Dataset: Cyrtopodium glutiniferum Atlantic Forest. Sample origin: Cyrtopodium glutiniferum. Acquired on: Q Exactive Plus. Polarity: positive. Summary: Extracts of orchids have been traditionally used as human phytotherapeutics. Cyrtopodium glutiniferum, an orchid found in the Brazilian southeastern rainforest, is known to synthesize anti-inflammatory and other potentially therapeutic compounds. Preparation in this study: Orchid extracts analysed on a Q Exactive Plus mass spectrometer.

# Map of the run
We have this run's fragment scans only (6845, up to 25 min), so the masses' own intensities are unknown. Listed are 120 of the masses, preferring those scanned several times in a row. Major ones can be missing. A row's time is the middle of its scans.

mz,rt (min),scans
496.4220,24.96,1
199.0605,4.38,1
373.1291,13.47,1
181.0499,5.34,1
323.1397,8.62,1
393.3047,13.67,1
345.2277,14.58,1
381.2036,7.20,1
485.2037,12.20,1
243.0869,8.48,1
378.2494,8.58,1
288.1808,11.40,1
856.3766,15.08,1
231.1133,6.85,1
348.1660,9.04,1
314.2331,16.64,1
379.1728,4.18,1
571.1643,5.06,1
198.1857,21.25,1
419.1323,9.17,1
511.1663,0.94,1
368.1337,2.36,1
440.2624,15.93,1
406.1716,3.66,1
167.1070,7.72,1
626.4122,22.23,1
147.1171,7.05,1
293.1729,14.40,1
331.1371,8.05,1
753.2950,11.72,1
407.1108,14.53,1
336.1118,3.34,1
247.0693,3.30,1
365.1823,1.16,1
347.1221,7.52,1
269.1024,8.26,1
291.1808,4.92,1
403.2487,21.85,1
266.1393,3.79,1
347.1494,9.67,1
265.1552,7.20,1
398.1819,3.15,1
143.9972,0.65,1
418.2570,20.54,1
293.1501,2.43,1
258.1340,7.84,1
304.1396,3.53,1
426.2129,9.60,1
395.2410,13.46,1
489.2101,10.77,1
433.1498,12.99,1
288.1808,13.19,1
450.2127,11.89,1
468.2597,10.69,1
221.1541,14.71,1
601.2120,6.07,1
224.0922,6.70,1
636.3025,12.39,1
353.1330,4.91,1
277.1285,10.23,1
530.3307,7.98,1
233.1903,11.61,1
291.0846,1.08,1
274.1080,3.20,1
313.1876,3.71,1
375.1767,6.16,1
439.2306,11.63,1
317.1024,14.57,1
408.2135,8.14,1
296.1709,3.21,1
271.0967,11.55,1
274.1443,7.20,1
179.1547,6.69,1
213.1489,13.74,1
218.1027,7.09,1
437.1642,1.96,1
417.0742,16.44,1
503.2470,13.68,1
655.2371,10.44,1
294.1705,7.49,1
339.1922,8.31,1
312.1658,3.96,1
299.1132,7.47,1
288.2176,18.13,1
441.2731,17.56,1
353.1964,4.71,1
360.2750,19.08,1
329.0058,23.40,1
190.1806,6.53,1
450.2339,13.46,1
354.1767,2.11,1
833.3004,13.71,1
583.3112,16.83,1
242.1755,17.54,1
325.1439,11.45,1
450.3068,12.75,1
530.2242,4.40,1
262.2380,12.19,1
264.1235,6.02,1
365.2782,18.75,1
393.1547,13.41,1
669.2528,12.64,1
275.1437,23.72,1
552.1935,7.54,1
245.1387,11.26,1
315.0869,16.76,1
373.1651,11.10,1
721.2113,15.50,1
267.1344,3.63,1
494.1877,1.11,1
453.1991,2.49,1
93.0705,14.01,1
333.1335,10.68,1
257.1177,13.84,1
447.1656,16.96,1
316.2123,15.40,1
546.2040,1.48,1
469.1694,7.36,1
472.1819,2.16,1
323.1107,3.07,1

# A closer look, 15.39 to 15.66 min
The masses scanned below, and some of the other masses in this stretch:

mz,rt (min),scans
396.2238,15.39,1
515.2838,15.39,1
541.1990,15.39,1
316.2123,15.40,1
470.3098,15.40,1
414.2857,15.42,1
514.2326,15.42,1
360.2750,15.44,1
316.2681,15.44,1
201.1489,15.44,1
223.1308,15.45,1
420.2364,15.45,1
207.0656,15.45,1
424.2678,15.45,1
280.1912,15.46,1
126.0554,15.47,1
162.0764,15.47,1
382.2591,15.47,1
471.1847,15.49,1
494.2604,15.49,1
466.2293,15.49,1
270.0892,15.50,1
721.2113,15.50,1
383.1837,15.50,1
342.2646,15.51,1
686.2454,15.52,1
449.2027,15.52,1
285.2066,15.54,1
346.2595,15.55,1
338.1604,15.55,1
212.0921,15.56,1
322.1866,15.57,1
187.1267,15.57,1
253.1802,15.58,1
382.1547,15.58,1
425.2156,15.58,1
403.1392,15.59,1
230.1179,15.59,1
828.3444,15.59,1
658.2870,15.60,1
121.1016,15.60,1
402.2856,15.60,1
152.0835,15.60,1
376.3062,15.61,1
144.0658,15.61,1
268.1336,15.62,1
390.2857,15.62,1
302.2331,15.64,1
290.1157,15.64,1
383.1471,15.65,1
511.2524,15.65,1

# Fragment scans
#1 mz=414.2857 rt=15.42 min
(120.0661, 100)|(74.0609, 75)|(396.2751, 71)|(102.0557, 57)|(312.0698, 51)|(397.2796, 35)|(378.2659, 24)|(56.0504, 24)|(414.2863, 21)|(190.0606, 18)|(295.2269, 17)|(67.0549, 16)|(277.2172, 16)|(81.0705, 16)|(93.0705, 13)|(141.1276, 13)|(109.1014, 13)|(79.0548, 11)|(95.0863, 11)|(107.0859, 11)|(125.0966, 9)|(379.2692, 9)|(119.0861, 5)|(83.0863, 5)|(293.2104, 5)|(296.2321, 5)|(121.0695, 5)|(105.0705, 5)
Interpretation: Ion C22H40NO6+, likely [M+H]+ of C22H39NO6; structure open. Estimated probability 0.85.
Fragment ions: 414.2863 C22H40NO6+ precursor; 378.2659 C22H36NO4+ loss of 2 H2O; 277.2172 C18H29O2+ loss of C4H11NO4; 141.1276 C9H17O+; 125.0966 C8H13O+; 120.0661 C4H10NO3+; 119.0861 C9H11+; 109.1014 C8H13+; 107.0859 C8H11+; 105.0705 C8H9+; 102.0557 C4H8NO2+; 95.0863 C7H11+; 93.0705 C7H9+; 83.0863 C6H11+; 81.0705 C6H9+; 79.0548 C6H7+; 74.0609 C3H8NO+; 67.0549 C5H7+; 56.0504 C3H6N+

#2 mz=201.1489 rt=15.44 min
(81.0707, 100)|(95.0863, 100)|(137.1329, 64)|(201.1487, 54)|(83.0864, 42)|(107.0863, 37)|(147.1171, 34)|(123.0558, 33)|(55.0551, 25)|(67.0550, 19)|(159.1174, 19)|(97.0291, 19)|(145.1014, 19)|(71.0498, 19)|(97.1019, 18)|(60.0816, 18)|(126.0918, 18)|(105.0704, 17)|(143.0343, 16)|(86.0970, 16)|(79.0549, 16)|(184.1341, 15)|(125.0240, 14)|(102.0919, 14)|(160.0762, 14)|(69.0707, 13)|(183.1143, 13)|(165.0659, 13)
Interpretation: Neutral losses: 3 H2O to 147.1171, CH2O2 + H2O to 137.1329. Small ions: 137.1329 C10H17+, 126.0918 C7H12NO+, 97.1019 C7H13+, 95.0863 C7H11+, 83.0864 C6H11+, 81.0707 C6H9+, 71.0498 C4H7O+, 69.0707 C5H9+, 67.0550 C5H7+. No formula scored well. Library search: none.

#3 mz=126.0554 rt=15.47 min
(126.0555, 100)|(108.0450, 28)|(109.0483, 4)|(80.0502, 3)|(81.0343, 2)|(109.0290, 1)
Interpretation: The ion is C6H8NO2+. Estimated probability 1.00.
Fragment ions: 126.0555 C6H8NO2+ precursor; 109.0290 C6H5O2+ loss of NH3; 108.0450 C6H6NO+ loss of H2O; 81.0343 C5H5O+ loss of CH3NO; 80.0502 C5H6N+ loss of CH2O2

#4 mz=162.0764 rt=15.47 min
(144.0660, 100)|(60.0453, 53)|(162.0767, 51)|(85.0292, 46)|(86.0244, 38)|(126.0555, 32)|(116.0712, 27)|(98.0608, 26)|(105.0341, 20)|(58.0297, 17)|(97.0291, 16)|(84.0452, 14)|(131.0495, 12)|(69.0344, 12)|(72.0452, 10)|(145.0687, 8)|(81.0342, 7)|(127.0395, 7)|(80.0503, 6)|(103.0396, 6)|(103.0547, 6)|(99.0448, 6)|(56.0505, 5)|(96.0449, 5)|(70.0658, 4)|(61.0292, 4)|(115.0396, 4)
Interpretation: The ion is C6H12NO4+. Estimated probability 1.00.
Possible structures (probability): 2-amino-3,4,5,6-tetrahydroxyhexanal, NC(C=O)C(O)C(O)C(O)CO as [M+H-H2O]+ 11%; Glucosamine, NC1C(O)OC(CO)C(O)C1O as [M+H-H2O]+ 5%; 3-amino-2,3-dideoxy-scyllo-inosose, NC1CC(=O)C(O)C(O)C1O as [M+H]+ 3%; other 81%
Fragment ions: 162.0767 C6H12NO4+ precursor; 144.0660 C6H10NO3+ loss of H2O; 127.0395 C6H7O3+ loss of H2O + NH3; 126.0555 C6H8NO2+ loss of 2 H2O; 116.0712 C5H10NO2+ loss of CH2O2; 115.0396 C5H7O3+ loss of CH5NO; 103.0396 C4H7O3+ loss of C2H5NO; 99.0448 C5H7O2+ loss of CH5NO2; 98.0608 C5H8NO+ loss of CH2O2 + H2O; 97.0291 C5H5O2+; 96.0449 C5H6NO+; 86.0244 C3H4NO2+ loss of C3H8O2; 85.0292 C4H5O2+ loss of C2H7NO2; 84.0452 C4H6NO+ loss of C2H6O3; 81.0342 C5H5O+; 80.0503 C5H6N+; 72.0452 C3H6NO+ loss of C3H6O3; 70.0658 C4H8N+ loss of C2H4O4; 69.0344 C4H5O+ loss of C2H7NO3; 61.0292 C2H5O2+ loss of C4H7NO2; 60.0453 C2H6NO+ loss of C4H6O3; 58.0297 C2H4NO+ loss of C4H8O3; 56.0505 C3H6N+ loss of C3H6O4

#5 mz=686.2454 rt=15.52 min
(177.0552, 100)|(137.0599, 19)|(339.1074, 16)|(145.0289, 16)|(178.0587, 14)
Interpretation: Ion C34H40NO14+, likely [M+NH4]+ of C34H36O14; structure open. Estimated probability 0.97.
Fragment ions: 177.0552 C10H9O3+; 145.0289 C9H5O2+; 137.0599 C8H9O2+

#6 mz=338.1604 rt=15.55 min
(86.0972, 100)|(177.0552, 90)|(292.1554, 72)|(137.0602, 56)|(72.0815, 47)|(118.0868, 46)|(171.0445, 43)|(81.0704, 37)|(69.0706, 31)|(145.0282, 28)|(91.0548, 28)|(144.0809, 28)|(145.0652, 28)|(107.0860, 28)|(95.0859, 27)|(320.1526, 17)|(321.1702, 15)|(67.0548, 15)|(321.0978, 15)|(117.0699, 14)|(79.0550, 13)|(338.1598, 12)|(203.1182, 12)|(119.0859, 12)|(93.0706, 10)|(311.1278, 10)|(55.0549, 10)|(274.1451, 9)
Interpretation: Ion C17H24NO6+, likely [M+H]+ of C17H23NO6; structure open. Estimated probability 0.83.
Fragment ions: 338.1598 C17H24NO6+ precursor; 292.1554 C16H22NO4+ loss of CH2O2; 274.1451 C16H20NO3+ loss of CH2O2 + H2O; 177.0552 C10H9O3+ loss of C7H15NO3; 171.0445 C11H7O2+; 145.0652 C10H9O+ loss of C7H15NO5; 145.0282 C9H5O2+ loss of C8H19NO4; 144.0809 C10H10N+ loss of C7H14O6; 137.0602 C8H9O2+; 119.0859 C9H11+; 118.0868 C5H12NO2+; 117.0699 C9H9+; 107.0860 C8H11+; 95.0859 C7H11+; 93.0706 C7H9+; 91.0548 C7H7+; 86.0972 C5H12N+; 81.0704 C6H9+; 79.0550 C6H7+; 72.0815 C4H10N+; 69.0706 C5H9+; 67.0548 C5H7+; 55.0549 C4H7+

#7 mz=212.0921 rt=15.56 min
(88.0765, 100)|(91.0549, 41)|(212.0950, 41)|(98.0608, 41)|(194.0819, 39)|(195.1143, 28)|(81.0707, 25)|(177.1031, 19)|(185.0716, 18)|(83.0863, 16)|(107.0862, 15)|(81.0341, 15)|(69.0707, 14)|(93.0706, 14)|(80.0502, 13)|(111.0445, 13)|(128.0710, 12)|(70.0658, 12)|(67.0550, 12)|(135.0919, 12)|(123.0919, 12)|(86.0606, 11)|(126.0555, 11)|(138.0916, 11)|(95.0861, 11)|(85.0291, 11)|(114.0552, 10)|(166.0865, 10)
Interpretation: The ion is C10H14NO4+. Estimated probability 0.99.
Fragment ions: 212.0950 C10H14NO4+ precursor; 194.0819 C10H12NO3+ loss of H2O; 166.0865 C9H12NO2+ loss of CH2O2; 138.0916 C8H12NO+ loss of C2H2O3; 128.0710 C6H10NO2+ loss of C4H4O2; 126.0555 C6H8NO2+ loss of C4H6O2; 114.0552 C5H8NO2+ loss of C5H6O2; 111.0445 C6H7O2+ loss of C4H7NO2; 107.0862 C8H11+ loss of C2H3NO4; 98.0608 C5H8NO+ loss of C5H6O3; 95.0861 C7H11+ loss of C3H3NO4; 93.0706 C7H9+ loss of C3H5NO4; 91.0549 C7H7+ loss of C3H7NO4; 88.0765 C4H10NO+ loss of C6H4O3; 86.0606 C4H8NO+ loss of C6H6O3; 85.0291 C4H5O2+ loss of C6H9NO2; 83.0863 C6H11+ loss of C4H3NO4; 81.0707 C6H9+ loss of C4H5NO4; 81.0341 C5H5O+ loss of C5H9NO3; 80.0502 C5H6N+ loss of C5H8O4; 70.0658 C4H8N+ loss of C6H6O4; 69.0707 C5H9+ loss of C5H5NO4; 67.0550 C5H7+ loss of C5H7NO4

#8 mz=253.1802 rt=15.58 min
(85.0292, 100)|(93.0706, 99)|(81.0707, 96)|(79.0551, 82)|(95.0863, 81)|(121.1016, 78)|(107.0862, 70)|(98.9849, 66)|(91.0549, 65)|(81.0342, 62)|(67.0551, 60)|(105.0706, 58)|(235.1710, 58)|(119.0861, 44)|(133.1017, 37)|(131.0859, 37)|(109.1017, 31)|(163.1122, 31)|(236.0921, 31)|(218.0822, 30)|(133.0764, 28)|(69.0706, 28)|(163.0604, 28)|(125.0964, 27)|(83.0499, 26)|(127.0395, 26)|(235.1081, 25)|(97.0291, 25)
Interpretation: Precursor ion composition C15H25O3+; no structure assigned.
Fragment ions: 235.1710 C15H23O2+ loss of H2O; 163.1122 C11H15O+ loss of C4H10O2; 133.1017 C10H13+ loss of C5H12O3; 131.0859 C10H11+; 127.0395 C6H7O3+ loss of C9H18; 125.0964 C8H13O+ loss of C7H12O2; 121.1016 C9H13+ loss of C6H12O3; 119.0861 C9H11+ loss of C6H14O3; 109.1017 C8H13+ loss of C7H12O3; 107.0862 C8H11+ loss of C7H14O3; 105.0706 C8H9+ loss of C7H16O3; 97.0291 C5H5O2+ loss of C10H20O; 95.0863 C7H11+ loss of C8H14O3; 93.0706 C7H9+ loss of C8H16O3; 91.0549 C7H7+ loss of C8H18O3; 85.0292 C4H5O2+ loss of C11H20O; 83.0499 C5H7O+ loss of C10H18O2; 81.0707 C6H9+ loss of C9H16O3; 81.0342 C5H5O+ loss of C10H20O2; 79.0551 C6H7+ loss of C9H18O3; 69.0706 C5H9+ loss of C10H16O3; 67.0551 C5H7+ loss of C10H18O3

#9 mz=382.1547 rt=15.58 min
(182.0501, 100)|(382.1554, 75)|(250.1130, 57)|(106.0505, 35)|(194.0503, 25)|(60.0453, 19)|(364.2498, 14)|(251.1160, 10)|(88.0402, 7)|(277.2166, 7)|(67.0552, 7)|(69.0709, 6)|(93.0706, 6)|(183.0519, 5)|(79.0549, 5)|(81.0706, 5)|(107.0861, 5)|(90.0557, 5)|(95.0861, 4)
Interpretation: [M+H]+ of C16H23N5O4S, probably CSc1nc(NCC=C(C)C)c2ncn(C3OC(CO)C(O)C3O)c2n1. Estimated probability 0.72.
Possible structures for C16H23N5O4S [M+H]+ (probability): CSc1nc(NCC=C(C)C)c2ncn(C3OC(CO)C(O)C3O)c2n1 72%; other 28%
Fragment ions: 382.1554 C16H24N5O4S+ precursor; 250.1130 C11H16N5S+ (*n1cnc2c(NCC=C(C)C)nc(SC)nc21); 194.0503 C7H8N5S+ loss of C9H16O4; 182.0501 C6H8N5S+; 107.0861 C8H11+; 106.0505 C3H8NO3+; 95.0861 C7H11+; 93.0706 C7H9+; 90.0557 C3H8NO2+; 88.0402 C3H6NO2+; 81.0706 C6H9+; 79.0549 C6H7+; 69.0709 C5H9+ (*CC=C(C)C); 67.0552 C5H7+; 60.0453 C2H6NO+

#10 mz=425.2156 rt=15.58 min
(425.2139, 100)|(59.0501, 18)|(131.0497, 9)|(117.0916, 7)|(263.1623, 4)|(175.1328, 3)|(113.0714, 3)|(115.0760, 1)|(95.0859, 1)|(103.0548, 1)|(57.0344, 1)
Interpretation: Neutral losses: C6H10O5 to 263.1623. Small ions: 117.0916 C6H13O2+, 115.0760 C6H11O2+, 113.0714 C5H9N2O+. No formula scored well. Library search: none.

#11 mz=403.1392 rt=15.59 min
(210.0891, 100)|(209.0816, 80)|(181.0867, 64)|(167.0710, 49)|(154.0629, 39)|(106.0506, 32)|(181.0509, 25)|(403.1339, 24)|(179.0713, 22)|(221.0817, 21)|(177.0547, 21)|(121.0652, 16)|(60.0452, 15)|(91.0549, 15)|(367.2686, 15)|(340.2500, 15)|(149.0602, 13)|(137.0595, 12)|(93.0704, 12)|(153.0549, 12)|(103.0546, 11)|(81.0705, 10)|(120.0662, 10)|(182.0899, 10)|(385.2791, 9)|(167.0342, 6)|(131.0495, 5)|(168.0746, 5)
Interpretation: Ion C21H23O8+, likely [M+H]+ of C21H22O8; structure open. Estimated probability 0.94. Class: Organooxygen compounds.
Fragment ions: 221.0817 C12H13O4+ loss of C9H10O4; 210.0891 C11H14O4+•; 209.0816 C11H13O4+ loss of C10H10O4; 181.0867 C10H13O3+; 181.0509 C9H9O4+; 179.0713 C10H11O3+; 177.0547 C10H9O3+; 167.0710 C9H11O3+; 167.0342 C8H7O4+; 154.0629 C8H10O3+•; 153.0549 C8H9O3+; 149.0602 C9H9O2+; 137.0595 C8H9O2+; 131.0495 C9H7O+; 121.0652 C8H9O+; 103.0546 C8H7+; 93.0704 C7H9+; 91.0549 C7H7+; 81.0705 C6H9+

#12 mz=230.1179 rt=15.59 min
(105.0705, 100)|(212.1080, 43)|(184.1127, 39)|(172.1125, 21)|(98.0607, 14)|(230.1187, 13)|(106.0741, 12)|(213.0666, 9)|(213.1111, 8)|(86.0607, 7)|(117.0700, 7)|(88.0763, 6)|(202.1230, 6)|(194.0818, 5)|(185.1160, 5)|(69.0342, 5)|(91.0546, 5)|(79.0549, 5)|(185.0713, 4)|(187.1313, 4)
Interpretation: Ion C14H16NO2+, likely [M+H]+ of C14H15NO2; structure open. Estimated probability 0.88.
Possible structures for C14H15NO2 [M+H]+ (probability): Ganodine, O=Cc1ccc(CO)n1CCc1ccccc1 16%; O=C(CO)c1cccn1CCc1ccccc1 (in silico) 4%; other 80%
Fragment ions: 230.1187 C14H16NO2+ precursor; 212.1080 C14H14NO+ loss of H2O; 202.1230 C13H16NO+ loss of CO; 184.1127 C13H14N+ loss of CH2O2; 172.1125 C12H14N+ loss of C2H2O2; 117.0700 C9H9+ loss of C5H7NO2; 105.0705 C8H9+ loss of C6H7NO2; 98.0607 C5H8NO+ loss of C9H8O; 91.0546 C7H7+ loss of C7H9NO2; 88.0763 C4H10NO+ loss of C10H6O; 86.0607 C4H8NO+ loss of C10H8O; 79.0549 C6H7+ loss of C8H9NO2; 69.0342 C4H5O+ loss of C10H11NO

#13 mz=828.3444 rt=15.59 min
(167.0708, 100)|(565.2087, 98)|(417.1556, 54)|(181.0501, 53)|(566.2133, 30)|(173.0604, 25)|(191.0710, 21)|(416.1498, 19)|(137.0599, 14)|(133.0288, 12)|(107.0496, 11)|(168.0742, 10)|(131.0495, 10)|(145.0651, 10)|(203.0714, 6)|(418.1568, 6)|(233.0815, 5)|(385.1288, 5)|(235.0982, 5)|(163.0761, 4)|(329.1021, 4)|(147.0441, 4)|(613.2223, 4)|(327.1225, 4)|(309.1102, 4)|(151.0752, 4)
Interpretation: Ion C42H54NO16+, likely [M+NH4]+ of C42H50O16; structure open. Estimated probability 0.98.
Possible structures for C42H50O16 [M+NH4]+ (probability): COc1cc(C(O)C(CO)Oc2ccc(C(O)C(CO)Oc3c(OC)cc(C4OCC5C(c6cc(OC)c(O)c(OC)c6)OCC45)cc3OC)cc2OC)ccc1O 20%; COc1cc(C(O)C(CO)Oc2c(OC)cc(C3OCC4C(c5cc(OC)c(OC(CO)C(O)c6ccc(O)c(OC)c6)c(OC)c5)OCC34)cc2OC)ccc1O 7%; Phyllostadimer A, COc1cc(C(O)C2COC(c3cc(OC)c(O)c(OC)c3)C(C3COC(C(O)c4ccc(O)c(OC)c4)COC3c3cc(OC)c(O)c(OC)c3)CO2)ccc1O 3%; other 70%
Fragment ions: 565.2087 C31H33O10+; 417.1556 C22H25O8+; 416.1498 C22H24O8+•; 235.0982 C13H15O4+; 233.0815 C13H13O4+; 203.0714 C12H11O3+; 191.0710 C11H11O3+; 181.0501 C9H9O4+; 173.0604 C11H9O2+; 167.0708 C9H11O3+; 163.0761 C10H11O2+; 151.0752 C9H11O2+; 147.0441 C9H7O2+; 145.0651 C10H9O+; 137.0599 C8H9O2+; 133.0288 C8H5O2+; 131.0495 C9H7O+; 107.0496 C7H7O+

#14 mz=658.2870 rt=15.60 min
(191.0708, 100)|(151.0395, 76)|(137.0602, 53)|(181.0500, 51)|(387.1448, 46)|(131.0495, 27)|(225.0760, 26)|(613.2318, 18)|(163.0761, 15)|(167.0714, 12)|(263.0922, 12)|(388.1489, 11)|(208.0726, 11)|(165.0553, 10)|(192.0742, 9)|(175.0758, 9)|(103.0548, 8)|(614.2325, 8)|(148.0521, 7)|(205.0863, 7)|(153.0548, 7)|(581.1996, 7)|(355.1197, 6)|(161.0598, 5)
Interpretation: Ion C34H44NO12+, likely [M+NH4]+ of C34H40O12; structure open. Estimated probability 0.98. Class: Furanoid lignans.
Fragment ions: 613.2318 C32H37O12+ loss of C2H7N; 387.1448 C21H23O7+; 355.1197 C20H19O6+; 263.0922 C14H15O5+; 225.0760 C11H13O5+; 205.0863 C12H13O3+; 191.0708 C11H11O3+; 181.0500 C9H9O4+; 175.0758 C11H11O2+; 167.0714 C9H11O3+; 165.0553 C9H9O3+; 163.0761 C10H11O2+; 161.0598 C10H9O2+; 153.0548 C8H9O3+; 151.0395 C8H7O3+; 137.0602 C8H9O2+; 131.0495 C9H7O+; 103.0548 C8H7+

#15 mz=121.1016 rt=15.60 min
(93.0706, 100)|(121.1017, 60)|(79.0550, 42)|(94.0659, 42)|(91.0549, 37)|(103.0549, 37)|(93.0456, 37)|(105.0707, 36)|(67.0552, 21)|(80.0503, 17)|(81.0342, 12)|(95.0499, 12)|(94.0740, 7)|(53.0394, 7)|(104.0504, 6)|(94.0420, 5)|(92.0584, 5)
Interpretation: The ion is C9H13+. Estimated probability 0.96.
Fragment ions: 121.1017 C9H13+ precursor; 105.0707 C8H9+ loss of CH4; 93.0706 C7H9+ loss of C2H4; 91.0549 C7H7+ loss of C2H6; 79.0550 C6H7+ loss of C3H6; 67.0552 C5H7+ loss of C4H6; 53.0394 C4H5+ loss of C5H8

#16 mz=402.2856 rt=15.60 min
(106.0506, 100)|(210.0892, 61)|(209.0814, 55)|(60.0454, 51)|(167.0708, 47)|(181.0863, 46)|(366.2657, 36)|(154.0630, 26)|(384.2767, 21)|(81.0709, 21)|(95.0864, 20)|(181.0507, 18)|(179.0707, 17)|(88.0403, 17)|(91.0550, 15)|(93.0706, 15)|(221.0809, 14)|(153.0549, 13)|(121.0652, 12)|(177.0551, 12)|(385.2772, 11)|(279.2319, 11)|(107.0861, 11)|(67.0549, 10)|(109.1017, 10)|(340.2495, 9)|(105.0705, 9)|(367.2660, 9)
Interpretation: Ion C21H40NO6+, likely [M+H]+ of C21H39NO6; structure open. Estimated probability 0.98.
Fragment ions: 384.2767 C21H38NO5+ loss of H2O; 366.2657 C21H36NO4+ loss of 2 H2O; 340.2495 C19H34NO4+ loss of C2H6O2; 210.0892 C11H14O4+•; 209.0814 C11H13O4+; 181.0863 C10H13O3+; 181.0507 C9H9O4+; 179.0707 C10H11O3+; 177.0551 C10H9O3+; 167.0708 C9H11O3+; 154.0630 C8H10O3+•; 153.0549 C8H9O3+; 121.0652 C8H9O+; 109.1017 C8H13+; 107.0861 C8H11+; 106.0506 C3H8NO3+; 105.0705 C8H9+; 95.0864 C7H11+; 93.0706 C7H9+; 91.0550 C7H7+; 88.0403 C3H6NO2+; 81.0709 C6H9+; 67.0549 C5H7+; 60.0454 C2H6NO+

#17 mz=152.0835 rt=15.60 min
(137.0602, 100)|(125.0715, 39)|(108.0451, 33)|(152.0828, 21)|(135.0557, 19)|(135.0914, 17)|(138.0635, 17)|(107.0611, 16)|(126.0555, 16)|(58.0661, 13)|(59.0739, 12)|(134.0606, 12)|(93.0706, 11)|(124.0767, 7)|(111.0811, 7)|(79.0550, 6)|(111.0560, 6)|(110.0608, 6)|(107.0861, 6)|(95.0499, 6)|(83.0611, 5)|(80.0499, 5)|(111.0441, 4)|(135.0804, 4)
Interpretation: Ion formula probably C7H10N3O+.

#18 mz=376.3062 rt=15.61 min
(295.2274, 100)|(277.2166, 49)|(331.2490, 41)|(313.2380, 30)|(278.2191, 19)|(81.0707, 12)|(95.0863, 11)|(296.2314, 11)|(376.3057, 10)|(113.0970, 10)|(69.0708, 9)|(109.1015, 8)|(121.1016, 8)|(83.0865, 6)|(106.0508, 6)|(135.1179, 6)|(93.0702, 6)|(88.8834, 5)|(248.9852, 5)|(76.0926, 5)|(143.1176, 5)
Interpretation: Ion formula probably C20H42NO5+. Estimated probability 0.89.
Fragment ions: 376.3057 C20H42NO5+ precursor; 331.2490 C18H35O5+ loss of C2H7N; 295.2274 C18H31O3+; 135.1179 C10H15+; 121.1016 C9H13+; 113.0970 C7H13O+; 109.1015 C8H13+; 95.0863 C7H11+; 93.0702 C7H9+; 83.0865 C6H11+; 81.0707 C6H9+; 69.0708 C5H9+

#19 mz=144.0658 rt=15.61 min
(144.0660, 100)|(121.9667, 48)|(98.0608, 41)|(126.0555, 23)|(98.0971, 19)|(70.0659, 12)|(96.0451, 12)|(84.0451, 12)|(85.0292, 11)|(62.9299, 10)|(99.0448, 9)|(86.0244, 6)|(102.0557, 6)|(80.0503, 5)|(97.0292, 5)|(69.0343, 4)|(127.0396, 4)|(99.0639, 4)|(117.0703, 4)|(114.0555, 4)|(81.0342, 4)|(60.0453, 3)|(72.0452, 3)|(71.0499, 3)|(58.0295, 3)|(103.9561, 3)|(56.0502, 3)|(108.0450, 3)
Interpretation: The ion is C6H10NO3+. Estimated probability 1.00.
Fragment ions: 144.0660 C6H10NO3+ precursor; 127.0396 C6H7O3+ loss of NH3; 126.0555 C6H8NO2+ loss of H2O; 114.0555 C5H8NO2+ loss of CH2O; 108.0450 C6H6NO+ loss of 2 H2O; 102.0557 C4H8NO2+ loss of C2H2O; 99.0448 C5H7O2+ loss of CH3NO; 98.0608 C5H8NO+ loss of CH2O2; 97.0292 C5H5O2+ loss of CH5NO; 96.0451 C5H6NO+ loss of CH4O2; 86.0244 C3H4NO2+ loss of C3H6O; 85.0292 C4H5O2+ loss of C2H5NO; 84.0451 C4H6NO+ loss of C2H4O2; 81.0342 C5H5O+ loss of CH5NO2; 80.0503 C5H6N+ loss of CH2O2 + H2O; 72.0452 C3H6NO+ loss of C3H4O2; 71.0499 C4H7O+ loss of C2H3NO2; 70.0659 C4H8N+ loss of C2H2O3; 69.0343 C4H5O+ loss of C2H5NO2; 60.0453 C2H6NO+ loss of C4H4O2; 58.0295 C2H4NO+ loss of C4H6O2; 56.0502 C3H6N+ loss of C3H4O3

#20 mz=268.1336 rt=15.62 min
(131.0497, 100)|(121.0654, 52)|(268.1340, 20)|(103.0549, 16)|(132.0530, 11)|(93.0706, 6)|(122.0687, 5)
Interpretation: The ion is C17H18NO2+. Estimated probability 1.00. Class: Cinnamic acids and derivatives.
Fragment ions: 268.1340 C17H18NO2+ precursor; 131.0497 C9H7O+ loss of C8H11NO; 121.0654 C8H9O+ loss of C9H9NO; 103.0549 C8H7+ loss of C9H11NO2; 93.0706 C7H9+ loss of C10H9NO2

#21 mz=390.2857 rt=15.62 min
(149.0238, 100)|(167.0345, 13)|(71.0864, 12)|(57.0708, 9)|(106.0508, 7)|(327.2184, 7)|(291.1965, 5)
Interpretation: Ion formula probably C20H40NO6+. This spectrum alone may not be enough to confirm it. Estimated probability 0.70.
Fragment ions: 327.2184 C18H31O5+; 291.1965 C18H27O3+; 167.0345 C8H7O4+; 149.0238 C8H5O3+; 71.0864 C5H11+; 57.0708 C4H9+

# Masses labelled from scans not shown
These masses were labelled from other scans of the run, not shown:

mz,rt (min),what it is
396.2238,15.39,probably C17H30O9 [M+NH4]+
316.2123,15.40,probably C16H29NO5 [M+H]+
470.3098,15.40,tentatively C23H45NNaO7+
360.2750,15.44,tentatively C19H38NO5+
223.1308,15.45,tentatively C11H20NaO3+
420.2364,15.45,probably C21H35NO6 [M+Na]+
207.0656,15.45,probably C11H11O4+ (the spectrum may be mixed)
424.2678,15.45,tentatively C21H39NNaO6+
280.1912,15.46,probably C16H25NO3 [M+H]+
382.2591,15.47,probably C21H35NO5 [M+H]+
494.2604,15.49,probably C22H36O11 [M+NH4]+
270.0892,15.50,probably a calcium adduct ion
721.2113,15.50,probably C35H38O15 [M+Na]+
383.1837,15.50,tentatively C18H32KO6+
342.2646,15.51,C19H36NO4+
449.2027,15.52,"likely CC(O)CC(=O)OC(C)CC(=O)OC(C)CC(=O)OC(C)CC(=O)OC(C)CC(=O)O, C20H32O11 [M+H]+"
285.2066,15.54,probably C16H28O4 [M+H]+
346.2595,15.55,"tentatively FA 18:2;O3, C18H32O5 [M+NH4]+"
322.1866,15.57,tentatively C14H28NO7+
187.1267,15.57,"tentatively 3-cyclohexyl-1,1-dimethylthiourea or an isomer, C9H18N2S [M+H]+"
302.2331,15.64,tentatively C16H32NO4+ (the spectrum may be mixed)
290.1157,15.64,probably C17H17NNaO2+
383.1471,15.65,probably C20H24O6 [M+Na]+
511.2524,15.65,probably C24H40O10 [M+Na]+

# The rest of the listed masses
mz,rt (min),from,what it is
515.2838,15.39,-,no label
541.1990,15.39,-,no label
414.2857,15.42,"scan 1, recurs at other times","probably C22H39NO6 [M+H]+ (perhaps background, or a peak's tail)"
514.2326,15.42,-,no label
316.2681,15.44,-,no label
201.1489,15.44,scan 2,no label
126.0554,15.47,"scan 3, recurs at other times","C6H8NO2+ (perhaps background, or a peak's tail)"
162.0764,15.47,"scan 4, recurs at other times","C6H12NO4+ (perhaps background, or a peak's tail)"
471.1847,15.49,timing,probably [M+Na]+ of the molecule that gives 449.2027 (C20H32O11)
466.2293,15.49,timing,probably [M+NH4]+ of the molecule that gives 449.2027 (C20H32O11)
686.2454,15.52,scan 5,probably C34H36O14 [M+NH4]+
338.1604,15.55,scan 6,probably C17H23NO6 [M+H]+
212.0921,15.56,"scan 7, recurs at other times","C10H14NO4+ (perhaps background, or a peak's tail)"
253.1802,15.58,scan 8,C15H25O3+
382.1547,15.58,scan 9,"likely CSc1nc(NCC=C(C)C)c2ncn(C3OC(CO)C(O)C3O)c2n1, C16H23N5O4S [M+H]+"
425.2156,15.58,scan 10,no label
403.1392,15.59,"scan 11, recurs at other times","probably C21H22O8 [M+H]+ (perhaps background, or a peak's tail)"
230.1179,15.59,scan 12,probably C14H15NO2 [M+H]+
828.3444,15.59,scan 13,probably C42H50O16 [M+NH4]+
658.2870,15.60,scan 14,probably C34H40O12 [M+NH4]+
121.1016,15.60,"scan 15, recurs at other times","C9H13+ (perhaps background, or a peak's tail)"
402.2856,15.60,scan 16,probably C21H39NO6 [M+H]+
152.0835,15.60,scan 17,tentatively C7H10N3O+
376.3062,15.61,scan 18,tentatively C20H42NO5+
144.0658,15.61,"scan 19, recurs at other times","C6H10NO3+ (perhaps background, or a peak's tail)"
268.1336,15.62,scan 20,C17H18NO2+
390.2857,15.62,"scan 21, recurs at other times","tentatively C20H40NO6+ (perhaps background, or a peak's tail)"

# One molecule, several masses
- At 15.52 min, 3 masses probably come from one molecule, likely CC(O)CC(=O)OC(C)CC(=O)OC(C)CC(=O)OC(C)CC(=O)OC(C)CC(=O)O (C20H32O11): 449.2027 [M+H]+, 471.1847 [M+Na]+ and 466.2293 [M+NH4]+.